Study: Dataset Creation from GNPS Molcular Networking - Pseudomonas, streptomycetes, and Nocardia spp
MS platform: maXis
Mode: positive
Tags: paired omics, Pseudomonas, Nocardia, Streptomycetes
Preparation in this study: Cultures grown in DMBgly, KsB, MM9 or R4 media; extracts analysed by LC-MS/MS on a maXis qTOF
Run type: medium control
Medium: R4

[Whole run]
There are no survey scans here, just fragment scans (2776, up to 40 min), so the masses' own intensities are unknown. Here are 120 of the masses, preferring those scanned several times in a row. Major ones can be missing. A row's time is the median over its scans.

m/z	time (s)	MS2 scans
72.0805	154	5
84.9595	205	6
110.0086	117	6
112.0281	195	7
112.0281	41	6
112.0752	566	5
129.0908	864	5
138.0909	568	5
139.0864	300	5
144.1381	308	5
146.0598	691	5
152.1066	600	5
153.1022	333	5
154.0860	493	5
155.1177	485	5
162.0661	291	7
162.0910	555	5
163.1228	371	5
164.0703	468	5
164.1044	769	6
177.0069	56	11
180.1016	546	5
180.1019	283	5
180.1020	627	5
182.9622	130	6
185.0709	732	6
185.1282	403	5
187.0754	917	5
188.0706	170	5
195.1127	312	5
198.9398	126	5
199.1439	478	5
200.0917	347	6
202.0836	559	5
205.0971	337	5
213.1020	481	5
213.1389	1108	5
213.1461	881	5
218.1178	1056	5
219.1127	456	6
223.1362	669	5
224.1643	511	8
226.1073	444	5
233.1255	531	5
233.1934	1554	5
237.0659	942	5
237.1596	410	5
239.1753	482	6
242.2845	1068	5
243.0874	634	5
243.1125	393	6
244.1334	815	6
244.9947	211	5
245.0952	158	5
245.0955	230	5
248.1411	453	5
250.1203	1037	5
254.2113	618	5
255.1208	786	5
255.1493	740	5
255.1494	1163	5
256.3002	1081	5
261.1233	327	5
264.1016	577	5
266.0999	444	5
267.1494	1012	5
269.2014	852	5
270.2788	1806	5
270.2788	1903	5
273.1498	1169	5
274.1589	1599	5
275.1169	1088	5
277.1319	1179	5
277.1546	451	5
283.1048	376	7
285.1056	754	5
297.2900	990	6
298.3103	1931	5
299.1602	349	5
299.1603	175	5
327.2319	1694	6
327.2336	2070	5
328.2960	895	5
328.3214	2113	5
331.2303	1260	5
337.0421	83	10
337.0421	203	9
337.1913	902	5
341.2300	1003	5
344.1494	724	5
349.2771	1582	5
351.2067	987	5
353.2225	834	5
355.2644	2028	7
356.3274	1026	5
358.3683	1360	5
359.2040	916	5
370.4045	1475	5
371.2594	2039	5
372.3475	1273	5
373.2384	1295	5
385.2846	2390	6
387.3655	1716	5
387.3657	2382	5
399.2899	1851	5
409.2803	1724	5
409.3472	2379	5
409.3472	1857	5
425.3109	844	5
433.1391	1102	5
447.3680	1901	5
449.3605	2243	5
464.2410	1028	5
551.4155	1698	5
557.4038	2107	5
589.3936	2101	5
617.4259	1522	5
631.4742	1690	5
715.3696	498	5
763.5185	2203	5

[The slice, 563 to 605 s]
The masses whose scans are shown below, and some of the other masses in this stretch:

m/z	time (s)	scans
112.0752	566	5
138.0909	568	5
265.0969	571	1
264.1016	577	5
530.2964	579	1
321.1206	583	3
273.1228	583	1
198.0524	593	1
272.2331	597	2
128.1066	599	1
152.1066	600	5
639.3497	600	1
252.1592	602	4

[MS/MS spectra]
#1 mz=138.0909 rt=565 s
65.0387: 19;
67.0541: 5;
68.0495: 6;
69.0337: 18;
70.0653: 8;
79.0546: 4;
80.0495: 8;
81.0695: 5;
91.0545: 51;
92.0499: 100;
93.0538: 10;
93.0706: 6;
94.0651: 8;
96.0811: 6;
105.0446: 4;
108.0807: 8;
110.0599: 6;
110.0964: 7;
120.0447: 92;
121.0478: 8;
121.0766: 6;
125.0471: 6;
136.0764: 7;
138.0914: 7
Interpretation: Ion formula C8H12NO+; adduct and structure open. (p = 0.99).
Fragment ions:
65.0387: C5H5+ loss of C3H7NO
67.0541: C5H7+ loss of C3H5NO
68.0495: C4H6N+ loss of C4H6O
69.0337: C4H5O+ loss of C4H7N
70.0653: C4H8N+ loss of C4H4O
79.0546: C6H7+ loss of C2H5NO
80.0495: C5H6N+ loss of C3H6O
81.0695: C6H9+ loss of C2H3NO
91.0545: C7H7+ loss of CH5NO
92.0499: C6H6N+ loss of C2H6O
93.0706: C7H9+ loss of CH3NO
94.0651: C6H8N+ loss of C2H4O
96.0811: C6H10N+ loss of C2H2O
108.0807: C7H10N+ loss of CH2O
110.0599: C6H8NO+ loss of C2H4
110.0964: C7H12N+ loss of CO
138.0914: precursor

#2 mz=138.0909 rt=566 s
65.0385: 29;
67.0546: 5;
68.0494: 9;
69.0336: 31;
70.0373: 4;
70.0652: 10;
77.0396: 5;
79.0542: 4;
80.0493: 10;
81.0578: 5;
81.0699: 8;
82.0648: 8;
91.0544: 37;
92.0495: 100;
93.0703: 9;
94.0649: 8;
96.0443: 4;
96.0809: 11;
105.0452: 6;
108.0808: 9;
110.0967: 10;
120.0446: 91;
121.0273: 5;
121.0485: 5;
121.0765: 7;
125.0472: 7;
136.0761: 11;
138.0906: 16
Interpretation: Ion formula C8H12NO+; adduct and structure open. (p = 0.99).
Fragment ions:
65.0385: C5H5+ loss of C3H7NO
67.0546: C5H7+ loss of C3H5NO
68.0494: C4H6N+ loss of C4H6O
69.0336: C4H5O+ loss of C4H7N
70.0652: C4H8N+ loss of C4H4O
77.0396: C6H5+ loss of C2H7NO
79.0542: C6H7+ loss of C2H5NO
80.0493: C5H6N+ loss of C3H6O
81.0699: C6H9+ loss of C2H3NO
82.0648: C5H8N+ loss of C3H4O
91.0544: C7H7+ loss of CH5NO
92.0495: C6H6N+ loss of C2H6O
93.0703: C7H9+ loss of CH3NO
94.0649: C6H8N+ loss of C2H4O
96.0443: C5H6NO+ loss of C3H6
96.0809: C6H10N+ loss of C2H2O
108.0808: C7H10N+ loss of CH2O
110.0967: C7H12N+ loss of CO
138.0906: precursor

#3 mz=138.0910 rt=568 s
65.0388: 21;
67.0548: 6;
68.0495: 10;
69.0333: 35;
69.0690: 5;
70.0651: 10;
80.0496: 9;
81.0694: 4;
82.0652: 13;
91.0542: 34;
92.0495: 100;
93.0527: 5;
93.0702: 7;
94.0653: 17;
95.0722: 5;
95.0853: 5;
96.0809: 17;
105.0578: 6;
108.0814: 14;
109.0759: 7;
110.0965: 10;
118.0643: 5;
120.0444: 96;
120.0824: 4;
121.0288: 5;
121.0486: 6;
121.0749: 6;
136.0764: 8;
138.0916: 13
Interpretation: Ion formula C8H12NO+; adduct and structure open. (p = 0.99).
Fragment ions:
65.0388: C5H5+ loss of C3H7NO
67.0548: C5H7+ loss of C3H5NO
68.0495: C4H6N+ loss of C4H6O
69.0333: C4H5O+ loss of C4H7N
69.0690: C5H9+ loss of C3H3NO
70.0651: C4H8N+ loss of C4H4O
80.0496: C5H6N+ loss of C3H6O
81.0694: C6H9+ loss of C2H3NO
82.0652: C5H8N+ loss of C3H4O
91.0542: C7H7+ loss of CH5NO
92.0495: C6H6N+ loss of C2H6O
93.0702: C7H9+ loss of CH3NO
94.0653: C6H8N+ loss of C2H4O
95.0853: C7H11+ loss of HNCO
96.0809: C6H10N+ loss of C2H2O
108.0814: C7H10N+ loss of CH2O
110.0965: C7H12N+ loss of CO
138.0916: precursor

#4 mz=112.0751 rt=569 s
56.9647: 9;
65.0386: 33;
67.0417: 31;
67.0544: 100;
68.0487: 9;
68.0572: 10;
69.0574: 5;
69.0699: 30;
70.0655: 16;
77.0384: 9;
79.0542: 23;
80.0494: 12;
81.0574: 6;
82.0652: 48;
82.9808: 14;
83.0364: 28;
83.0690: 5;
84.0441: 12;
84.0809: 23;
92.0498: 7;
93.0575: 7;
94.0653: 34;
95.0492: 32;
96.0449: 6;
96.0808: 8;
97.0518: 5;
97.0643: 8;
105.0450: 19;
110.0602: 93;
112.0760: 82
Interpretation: Ion formula C6H10NO+; adduct and structure open. (p = 0.97).
Fragment ions:
65.0386: C5H5+ loss of CH5NO
67.0544: C5H7+ loss of CH3NO
68.0487: C4H6N+ loss of C2H4O
69.0699: C5H9+ loss of HNCO
70.0655: C4H8N+ loss of C2H2O
77.0384: C6H5+ loss of H2O + NH3
80.0494: C5H6N+ loss of CH4O
82.0652: C5H8N+ loss of CH2O
84.0441: C4H6NO+ loss of C2H4
84.0809: C5H10N+ loss of CO
94.0653: C6H8N+ loss of H2O
95.0492: C6H7O+ loss of NH3
96.0449: C5H6NO+ loss of CH4
112.0760: precursor

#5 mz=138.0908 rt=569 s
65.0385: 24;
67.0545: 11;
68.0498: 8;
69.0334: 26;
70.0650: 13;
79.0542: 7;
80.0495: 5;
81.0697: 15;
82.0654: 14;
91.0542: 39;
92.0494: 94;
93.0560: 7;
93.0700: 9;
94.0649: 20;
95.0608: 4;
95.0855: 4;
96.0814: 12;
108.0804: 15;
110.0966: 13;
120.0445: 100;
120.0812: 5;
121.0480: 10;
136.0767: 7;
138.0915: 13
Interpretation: Ion formula C8H12NO+; adduct and structure open. (p = 0.99).
Fragment ions:
65.0385: C5H5+ loss of C3H7NO
67.0545: C5H7+ loss of C3H5NO
68.0498: C4H6N+ loss of C4H6O
69.0334: C4H5O+ loss of C4H7N
70.0650: C4H8N+ loss of C4H4O
79.0542: C6H7+ loss of C2H5NO
80.0495: C5H6N+ loss of C3H6O
81.0697: C6H9+ loss of C2H3NO
82.0654: C5H8N+ loss of C3H4O
91.0542: C7H7+ loss of CH5NO
92.0494: C6H6N+ loss of C2H6O
93.0700: C7H9+ loss of CH3NO
94.0649: C6H8N+ loss of C2H4O
95.0855: C7H11+ loss of HNCO
96.0814: C6H10N+ loss of C2H2O
108.0804: C7H10N+ loss of CH2O
110.0966: C7H12N+ loss of CO
120.0812: C8H10N+ loss of H2O
138.0915: precursor

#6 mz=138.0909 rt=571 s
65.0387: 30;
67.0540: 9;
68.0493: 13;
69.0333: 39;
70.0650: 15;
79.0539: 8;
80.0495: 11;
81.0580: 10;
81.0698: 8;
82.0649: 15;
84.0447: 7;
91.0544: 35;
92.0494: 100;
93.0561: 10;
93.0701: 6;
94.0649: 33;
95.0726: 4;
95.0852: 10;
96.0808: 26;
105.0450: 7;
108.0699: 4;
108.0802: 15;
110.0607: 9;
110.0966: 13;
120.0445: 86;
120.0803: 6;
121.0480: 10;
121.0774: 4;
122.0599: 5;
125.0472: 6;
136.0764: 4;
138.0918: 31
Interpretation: Ion formula C8H12NO+; adduct and structure open. (p = 0.99).
Fragment ions:
65.0387: C5H5+ loss of C3H7NO
67.0540: C5H7+ loss of C3H5NO
68.0493: C4H6N+ loss of C4H6O
69.0333: C4H5O+ loss of C4H7N
70.0650: C4H8N+ loss of C4H4O
79.0539: C6H7+ loss of C2H5NO
80.0495: C5H6N+ loss of C3H6O
81.0698: C6H9+ loss of C2H3NO
82.0649: C5H8N+ loss of C3H4O
84.0447: C4H6NO+ loss of C4H6
91.0544: C7H7+ loss of CH5NO
92.0494: C6H6N+ loss of C2H6O
93.0701: C7H9+ loss of CH3NO
94.0649: C6H8N+ loss of C2H4O
95.0852: C7H11+ loss of HNCO
96.0808: C6H10N+ loss of C2H2O
108.0802: C7H10N+ loss of CH2O
110.0607: C6H8NO+ loss of C2H4
110.0966: C7H12N+ loss of CO
120.0803: C8H10N+ loss of H2O
122.0599: C7H8NO+ loss of CH4
138.0918: precursor

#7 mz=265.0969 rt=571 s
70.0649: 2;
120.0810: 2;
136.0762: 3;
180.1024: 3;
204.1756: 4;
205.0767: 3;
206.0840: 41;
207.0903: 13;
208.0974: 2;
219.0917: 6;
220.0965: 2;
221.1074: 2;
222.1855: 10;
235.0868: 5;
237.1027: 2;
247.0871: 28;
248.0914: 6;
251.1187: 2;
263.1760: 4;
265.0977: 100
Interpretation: Likely Perlolyrine, OCc1ccc(-c2nccc3c2[nH]c2ccccc23)o1 (C16H12N2O2, [M+H]+). (p = 0.70).
Fragment ions:
205.0767: C14H9N2+ loss of C2H4O2
206.0840: C14H10N2+•
219.0917: C15H11N2+ loss of CH2O2
221.1074: C15H13N2+ loss of CO2
235.0868: C15H11N2O+ loss of CH2O
237.1027: C15H13N2O+ loss of CO
247.0871: C16H11N2O+ loss of H2O
265.0977: precursor
Chance of each structure for C16H12N2O2 [M+H]+:
Perlolyrine, OCc1ccc(-c2nccc3c2[nH]c2ccccc23)o1 (70%)
none of these (30%)

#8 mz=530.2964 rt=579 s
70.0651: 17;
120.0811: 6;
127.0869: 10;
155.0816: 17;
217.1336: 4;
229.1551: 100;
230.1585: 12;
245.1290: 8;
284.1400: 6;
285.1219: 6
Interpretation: C27H40N5O6+; most likely C27H39N5O6 as [M+H]+. No structure assigned. (p = 0.98).
Fragment ions:
70.0651: C4H8N+
120.0811: C8H10N+
127.0869: C6H11N2O+
155.0816: C7H11N2O2+
217.1336: C13H17N2O+
229.1551: C11H21N2O3+
245.1290: C14H17N2O2+
284.1400: C16H18N3O2+
Chance of each structure for C27H39N5O6 [M+H]+:
CCC(C)C(NC(=O)C1CCCN1C(=O)C(Cc1ccccc1)NC(=O)C1CCCN1C(=O)CN)C(=O)O (49%)
CC(C)CC(NC(=O)C1CCCN1C(=O)C(Cc1ccccc1)NC(=O)C1CCCN1C(=O)CN)C(=O)O (21%)
none of these (30%)

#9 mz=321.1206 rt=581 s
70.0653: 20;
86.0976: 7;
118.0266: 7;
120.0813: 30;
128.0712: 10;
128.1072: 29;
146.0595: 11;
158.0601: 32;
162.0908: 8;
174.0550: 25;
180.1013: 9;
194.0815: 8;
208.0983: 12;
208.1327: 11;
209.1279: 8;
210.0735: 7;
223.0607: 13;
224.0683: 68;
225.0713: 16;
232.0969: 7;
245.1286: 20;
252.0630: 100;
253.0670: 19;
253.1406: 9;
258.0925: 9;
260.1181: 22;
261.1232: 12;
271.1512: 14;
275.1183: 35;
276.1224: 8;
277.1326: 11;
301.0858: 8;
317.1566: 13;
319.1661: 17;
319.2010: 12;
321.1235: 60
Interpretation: Mass differences fit CO2 to 277.1326. By mass alone: 128.0712 C6H10NO2+, 120.0813 C8H10N+, 86.0976 C5H12N+, 70.0653 C4H8N+.

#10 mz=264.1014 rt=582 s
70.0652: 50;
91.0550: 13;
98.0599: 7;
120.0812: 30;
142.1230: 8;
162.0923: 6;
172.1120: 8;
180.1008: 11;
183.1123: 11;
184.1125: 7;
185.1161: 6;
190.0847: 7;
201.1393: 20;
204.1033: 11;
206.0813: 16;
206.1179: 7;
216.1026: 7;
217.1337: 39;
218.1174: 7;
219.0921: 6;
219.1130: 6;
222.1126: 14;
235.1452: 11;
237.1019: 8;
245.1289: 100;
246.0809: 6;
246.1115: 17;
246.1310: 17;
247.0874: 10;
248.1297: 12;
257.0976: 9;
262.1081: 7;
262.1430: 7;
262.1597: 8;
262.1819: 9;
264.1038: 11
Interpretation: By mass alone: 172.1120 C12H14N+, 120.0812 C8H10N+, 91.0550 C7H7+, 70.0652 C4H8N+.

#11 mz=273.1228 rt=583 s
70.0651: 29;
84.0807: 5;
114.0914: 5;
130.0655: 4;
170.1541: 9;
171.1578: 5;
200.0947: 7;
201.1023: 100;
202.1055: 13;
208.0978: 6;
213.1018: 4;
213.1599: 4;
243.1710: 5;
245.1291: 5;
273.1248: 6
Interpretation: C15H17N2O3+; most likely C15H16N2O3 as [M+H]+. No structure assigned. (p = 0.84).
Fragment ions:
70.0651: C4H8N+
84.0807: C5H10N+
114.0914: C6H12NO+
130.0655: C9H8N+
201.1023: C12H13N2O+ loss of C3H4O2
208.0978: C11H14NO3+ loss of C4H3N
213.1018: C13H13N2O+ loss of C2H4O2
245.1291: C14H17N2O2+ loss of CO
273.1248: precursor
Chance of each structure for C15H16N2O3 [M+H]+:
O=C(O)C1CC2CCCN2C12C(=O)Nc1ccccc12 (21%)
CC1C(=O)N2CCCC2C2(O)c3ccccc3C(=O)N12 (4%)
O=C(C=C1Nc2ccccc2C(=O)N2CCCC12)CO (in silico) (4%)
CC(=O)CN1C(=O)C2CCCN2C(=O)c2ccccc21 (3%)
none of these (68%)

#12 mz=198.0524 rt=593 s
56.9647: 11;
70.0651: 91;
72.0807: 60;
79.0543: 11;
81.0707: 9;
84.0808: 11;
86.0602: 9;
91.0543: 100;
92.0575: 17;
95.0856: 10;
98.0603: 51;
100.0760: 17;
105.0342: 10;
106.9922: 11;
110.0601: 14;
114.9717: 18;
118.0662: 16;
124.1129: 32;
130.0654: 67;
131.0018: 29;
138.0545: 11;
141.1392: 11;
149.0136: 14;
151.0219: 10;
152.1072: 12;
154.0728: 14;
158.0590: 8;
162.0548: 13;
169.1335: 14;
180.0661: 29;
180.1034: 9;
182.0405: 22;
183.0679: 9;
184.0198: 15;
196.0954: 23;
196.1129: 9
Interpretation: Ion formula C10H9NNaO2+; adduct and structure open. A better scan would help confirm this.

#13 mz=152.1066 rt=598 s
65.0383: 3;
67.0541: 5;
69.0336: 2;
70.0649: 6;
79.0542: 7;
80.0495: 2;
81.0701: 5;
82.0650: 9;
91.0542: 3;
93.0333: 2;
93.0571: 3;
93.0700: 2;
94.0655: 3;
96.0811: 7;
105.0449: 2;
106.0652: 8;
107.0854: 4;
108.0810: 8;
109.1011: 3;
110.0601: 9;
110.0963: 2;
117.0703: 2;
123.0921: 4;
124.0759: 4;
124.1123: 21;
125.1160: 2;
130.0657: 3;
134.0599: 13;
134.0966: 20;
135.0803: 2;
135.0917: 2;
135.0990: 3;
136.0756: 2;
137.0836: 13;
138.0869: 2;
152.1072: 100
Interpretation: C9H14NO+; most likely C9H13NO as [M+H]+. No structure assigned. (p = 0.95).
Fragment ions:
65.0383: C5H5+ loss of C4H9NO
67.0541: C5H7+ loss of C4H7NO
69.0336: C4H5O+ loss of C5H9N
70.0649: C4H8N+ loss of C5H6O
79.0542: C6H7+ loss of C3H7NO
80.0495: C5H6N+ loss of C4H8O
81.0701: C6H9+ loss of C3H5NO
82.0650: C5H8N+ loss of C4H6O
91.0542: C7H7+ loss of C2H7NO
93.0333: C6H5O+ loss of C3H9N
93.0571: C6H7N+•
93.0700: C7H9+ loss of C2H5NO
94.0655: C6H8N+ loss of C3H6O
96.0811: C6H10N+ loss of C3H4O
106.0652: C7H8N+ loss of C2H6O
107.0854: C8H11+ loss of CH3NO
108.0810: C7H10N+ loss of C2H4O
109.1011: C8H13+ loss of HNCO
110.0601: C6H8NO+ loss of C3H6
110.0963: C7H12N+ loss of C2H2O
117.0703: C9H9+ loss of H2O + NH3
124.0759: C7H10NO+ loss of C2H4
124.1123: C8H14N+ loss of CO
134.0966: C9H12N+ loss of H2O
135.0803: C9H11O+ loss of NH3
136.0756: C8H10NO+ loss of CH4
137.0836: C8H11NO+•
152.1072: precursor

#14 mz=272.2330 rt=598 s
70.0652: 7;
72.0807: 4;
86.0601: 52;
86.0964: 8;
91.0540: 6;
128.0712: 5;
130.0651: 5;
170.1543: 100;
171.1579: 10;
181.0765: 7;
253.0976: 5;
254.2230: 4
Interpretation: Ion formula probably C14H30N3O2+. (p = 0.76).
Fragment ions:
70.0652: C4H8N+
72.0807: C4H10N+
86.0601: C4H8NO+
86.0964: C5H12N+
91.0540: C7H7+
128.0712: C6H10NO2+
130.0651: C9H8N+
170.1543: C10H20NO+
254.2230: C14H28N3O+ loss of H2O

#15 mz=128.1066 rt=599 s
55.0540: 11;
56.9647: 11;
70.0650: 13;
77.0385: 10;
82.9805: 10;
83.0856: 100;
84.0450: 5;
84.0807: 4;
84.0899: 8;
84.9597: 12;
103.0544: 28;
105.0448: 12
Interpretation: [M+H]+ of C7H13NO; best candidate, uncertain: N-Cyclohexylformamide, O=CNC1CCCCC1. (p = 0.58).
Fragment ions:
55.0540: C4H7+ loss of C3H7NO
70.0650: C4H8N+ loss of C3H6O
83.0856: C6H11+ loss of CH3NO
84.0450: C4H6NO+ loss of C3H8
84.0807: C5H10N+ loss of C2H4O
Chance of each structure for C7H13NO [M+H]+:
N-Cyclohexylformamide, O=CNC1CCCCC1 (58%)
Cyclohexanecarboxamide, NC(=O)C1CCCCC1 (15%)
none of these (27%)

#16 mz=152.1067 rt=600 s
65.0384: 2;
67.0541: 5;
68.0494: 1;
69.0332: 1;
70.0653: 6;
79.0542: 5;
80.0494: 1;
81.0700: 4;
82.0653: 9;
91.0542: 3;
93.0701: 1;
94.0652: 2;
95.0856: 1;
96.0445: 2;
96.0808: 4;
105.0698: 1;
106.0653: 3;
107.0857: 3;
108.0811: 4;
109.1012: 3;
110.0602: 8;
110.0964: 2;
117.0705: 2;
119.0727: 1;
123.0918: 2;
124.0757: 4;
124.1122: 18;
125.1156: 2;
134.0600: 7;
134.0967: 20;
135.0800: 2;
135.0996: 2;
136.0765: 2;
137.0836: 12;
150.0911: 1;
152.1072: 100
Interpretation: Ion formula C9H14NO+; adduct and structure open. (p = 1.00).
Fragment ions:
65.0384: C5H5+ loss of C4H9NO
67.0541: C5H7+ loss of C4H7NO
68.0494: C4H6N+ loss of C5H8O
69.0332: C4H5O+ loss of C5H9N
70.0653: C4H8N+ loss of C5H6O
79.0542: C6H7+ loss of C3H7NO
80.0494: C5H6N+ loss of C4H8O
81.0700: C6H9+ loss of C3H5NO
82.0653: C5H8N+ loss of C4H6O
91.0542: C7H7+ loss of C2H7NO
93.0701: C7H9+ loss of C2H5NO
94.0652: C6H8N+ loss of C3H6O
95.0856: C7H11+ loss of C2H3NO
96.0445: C5H6NO+ loss of C4H8
96.0808: C6H10N+ loss of C3H4O
105.0698: C8H9+ loss of CH5NO
106.0653: C7H8N+ loss of C2H6O
107.0857: C8H11+ loss of CH3NO
108.0811: C7H10N+ loss of C2H4O
109.1012: C8H13+ loss of HNCO
110.0602: C6H8NO+ loss of C3H6
110.0964: C7H12N+ loss of C2H2O
117.0705: C9H9+ loss of H2O + NH3
124.0757: C7H10NO+ loss of C2H4
124.1122: C8H14N+ loss of CO
134.0967: C9H12N+ loss of H2O
135.0800: C9H11O+ loss of NH3
136.0765: C8H10NO+ loss of CH4
137.0836: C8H11NO+•
152.1072: precursor

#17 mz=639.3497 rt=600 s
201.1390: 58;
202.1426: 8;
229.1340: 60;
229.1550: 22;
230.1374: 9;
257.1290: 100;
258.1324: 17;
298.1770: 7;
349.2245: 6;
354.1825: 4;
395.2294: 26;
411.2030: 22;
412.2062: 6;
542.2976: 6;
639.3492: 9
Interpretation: C33H47N6O7+; most likely C33H46N6O7 as [M+H]+. No structure assigned. (p = 0.93).
Fragment ions:
201.1390: C13H17N2+
229.1340: C14H17N2O+
229.1550: C11H21N2O3+
257.1290: C15H17N2O2+
298.1770: C14H24N3O4+
354.1825: C20H24N3O3+
395.2294: C19H31N4O5+
411.2030: C22H27N4O4+
542.2976: C28H40N5O6+ loss of C5H7NO
639.3492: precursor

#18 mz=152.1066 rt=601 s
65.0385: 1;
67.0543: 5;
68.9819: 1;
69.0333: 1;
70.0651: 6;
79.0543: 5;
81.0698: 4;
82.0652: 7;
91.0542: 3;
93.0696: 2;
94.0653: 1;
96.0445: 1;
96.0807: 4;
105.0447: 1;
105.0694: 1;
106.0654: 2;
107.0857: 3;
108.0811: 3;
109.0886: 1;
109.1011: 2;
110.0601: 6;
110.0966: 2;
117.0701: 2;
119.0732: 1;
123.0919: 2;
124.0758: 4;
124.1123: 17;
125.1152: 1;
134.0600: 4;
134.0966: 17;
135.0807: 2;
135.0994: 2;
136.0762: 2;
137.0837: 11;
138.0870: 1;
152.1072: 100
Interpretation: Ion formula C9H14NO+; adduct and structure open. (p = 1.00).
Fragment ions:
65.0385: C5H5+ loss of C4H9NO
67.0543: C5H7+ loss of C4H7NO
69.0333: C4H5O+ loss of C5H9N
70.0651: C4H8N+ loss of C5H6O
79.0543: C6H7+ loss of C3H7NO
81.0698: C6H9+ loss of C3H5NO
82.0652: C5H8N+ loss of C4H6O
91.0542: C7H7+ loss of C2H7NO
93.0696: C7H9+ loss of C2H5NO
94.0653: C6H8N+ loss of C3H6O
96.0445: C5H6NO+ loss of C4H8
96.0807: C6H10N+ loss of C3H4O
105.0694: C8H9+ loss of CH5NO
106.0654: C7H8N+ loss of C2H6O
107.0857: C8H11+ loss of CH3NO
108.0811: C7H10N+ loss of C2H4O
109.1011: C8H13+ loss of HNCO
110.0601: C6H8NO+ loss of C3H6
110.0966: C7H12N+ loss of C2H2O
117.0701: C9H9+ loss of H2O + NH3
124.0758: C7H10NO+ loss of C2H4
124.1123: C8H14N+ loss of CO
134.0966: C9H12N+ loss of H2O
135.0807: C9H11O+ loss of NH3
136.0762: C8H10NO+ loss of CH4
137.0837: C8H11NO+•
152.1072: precursor

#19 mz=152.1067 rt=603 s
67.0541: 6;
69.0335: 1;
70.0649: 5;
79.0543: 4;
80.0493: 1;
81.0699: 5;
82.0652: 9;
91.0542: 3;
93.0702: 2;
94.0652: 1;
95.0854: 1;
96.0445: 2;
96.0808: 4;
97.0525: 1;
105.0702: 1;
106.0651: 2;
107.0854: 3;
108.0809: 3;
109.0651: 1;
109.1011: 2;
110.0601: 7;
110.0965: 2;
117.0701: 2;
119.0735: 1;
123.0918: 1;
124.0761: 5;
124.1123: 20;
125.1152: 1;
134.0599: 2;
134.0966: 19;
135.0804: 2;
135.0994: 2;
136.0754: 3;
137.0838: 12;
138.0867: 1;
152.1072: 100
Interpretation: Ion formula C9H14NO+; adduct and structure open. (p = 1.00).
Fragment ions:
67.0541: C5H7+ loss of C4H7NO
69.0335: C4H5O+ loss of C5H9N
70.0649: C4H8N+ loss of C5H6O
79.0543: C6H7+ loss of C3H7NO
80.0493: C5H6N+ loss of C4H8O
81.0699: C6H9+ loss of C3H5NO
82.0652: C5H8N+ loss of C4H6O
91.0542: C7H7+ loss of C2H7NO
93.0702: C7H9+ loss of C2H5NO
94.0652: C6H8N+ loss of C3H6O
95.0854: C7H11+ loss of C2H3NO
96.0445: C5H6NO+ loss of C4H8
96.0808: C6H10N+ loss of C3H4O
105.0702: C8H9+ loss of CH5NO
106.0651: C7H8N+ loss of C2H6O
107.0854: C8H11+ loss of CH3NO
108.0809: C7H10N+ loss of C2H4O
109.0651: C7H9O+ loss of C2H5N
109.1011: C8H13+ loss of HNCO
110.0601: C6H8NO+ loss of C3H6
110.0965: C7H12N+ loss of C2H2O
117.0701: C9H9+ loss of H2O + NH3
124.0761: C7H10NO+ loss of C2H4
124.1123: C8H14N+ loss of CO
134.0966: C9H12N+ loss of H2O
135.0804: C9H11O+ loss of NH3
136.0754: C8H10NO+ loss of CH4
137.0838: C8H11NO+•
152.1072: precursor

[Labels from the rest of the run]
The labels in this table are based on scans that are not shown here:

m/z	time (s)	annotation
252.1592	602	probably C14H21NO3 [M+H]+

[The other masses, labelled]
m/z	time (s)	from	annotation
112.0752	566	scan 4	C6H10NO+
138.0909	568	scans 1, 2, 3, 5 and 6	C8H12NO+
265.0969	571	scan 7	likely Perlolyrine, C16H12N2O2 [M+H]+
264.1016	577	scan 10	no label
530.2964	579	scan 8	probably C27H39N5O6 [M+H]+
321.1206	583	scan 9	no label
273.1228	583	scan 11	probably C15H16N2O3 [M+H]+
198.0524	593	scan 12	probably C10H9NNaO2+
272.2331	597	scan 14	tentatively C14H30N3O2+
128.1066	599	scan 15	tentatively N-Cyclohexylformamide, C7H13NO [M+H]+
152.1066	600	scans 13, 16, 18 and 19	probably C9H13NO [M+H]+
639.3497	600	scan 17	probably C33H46N6O7 [M+H]+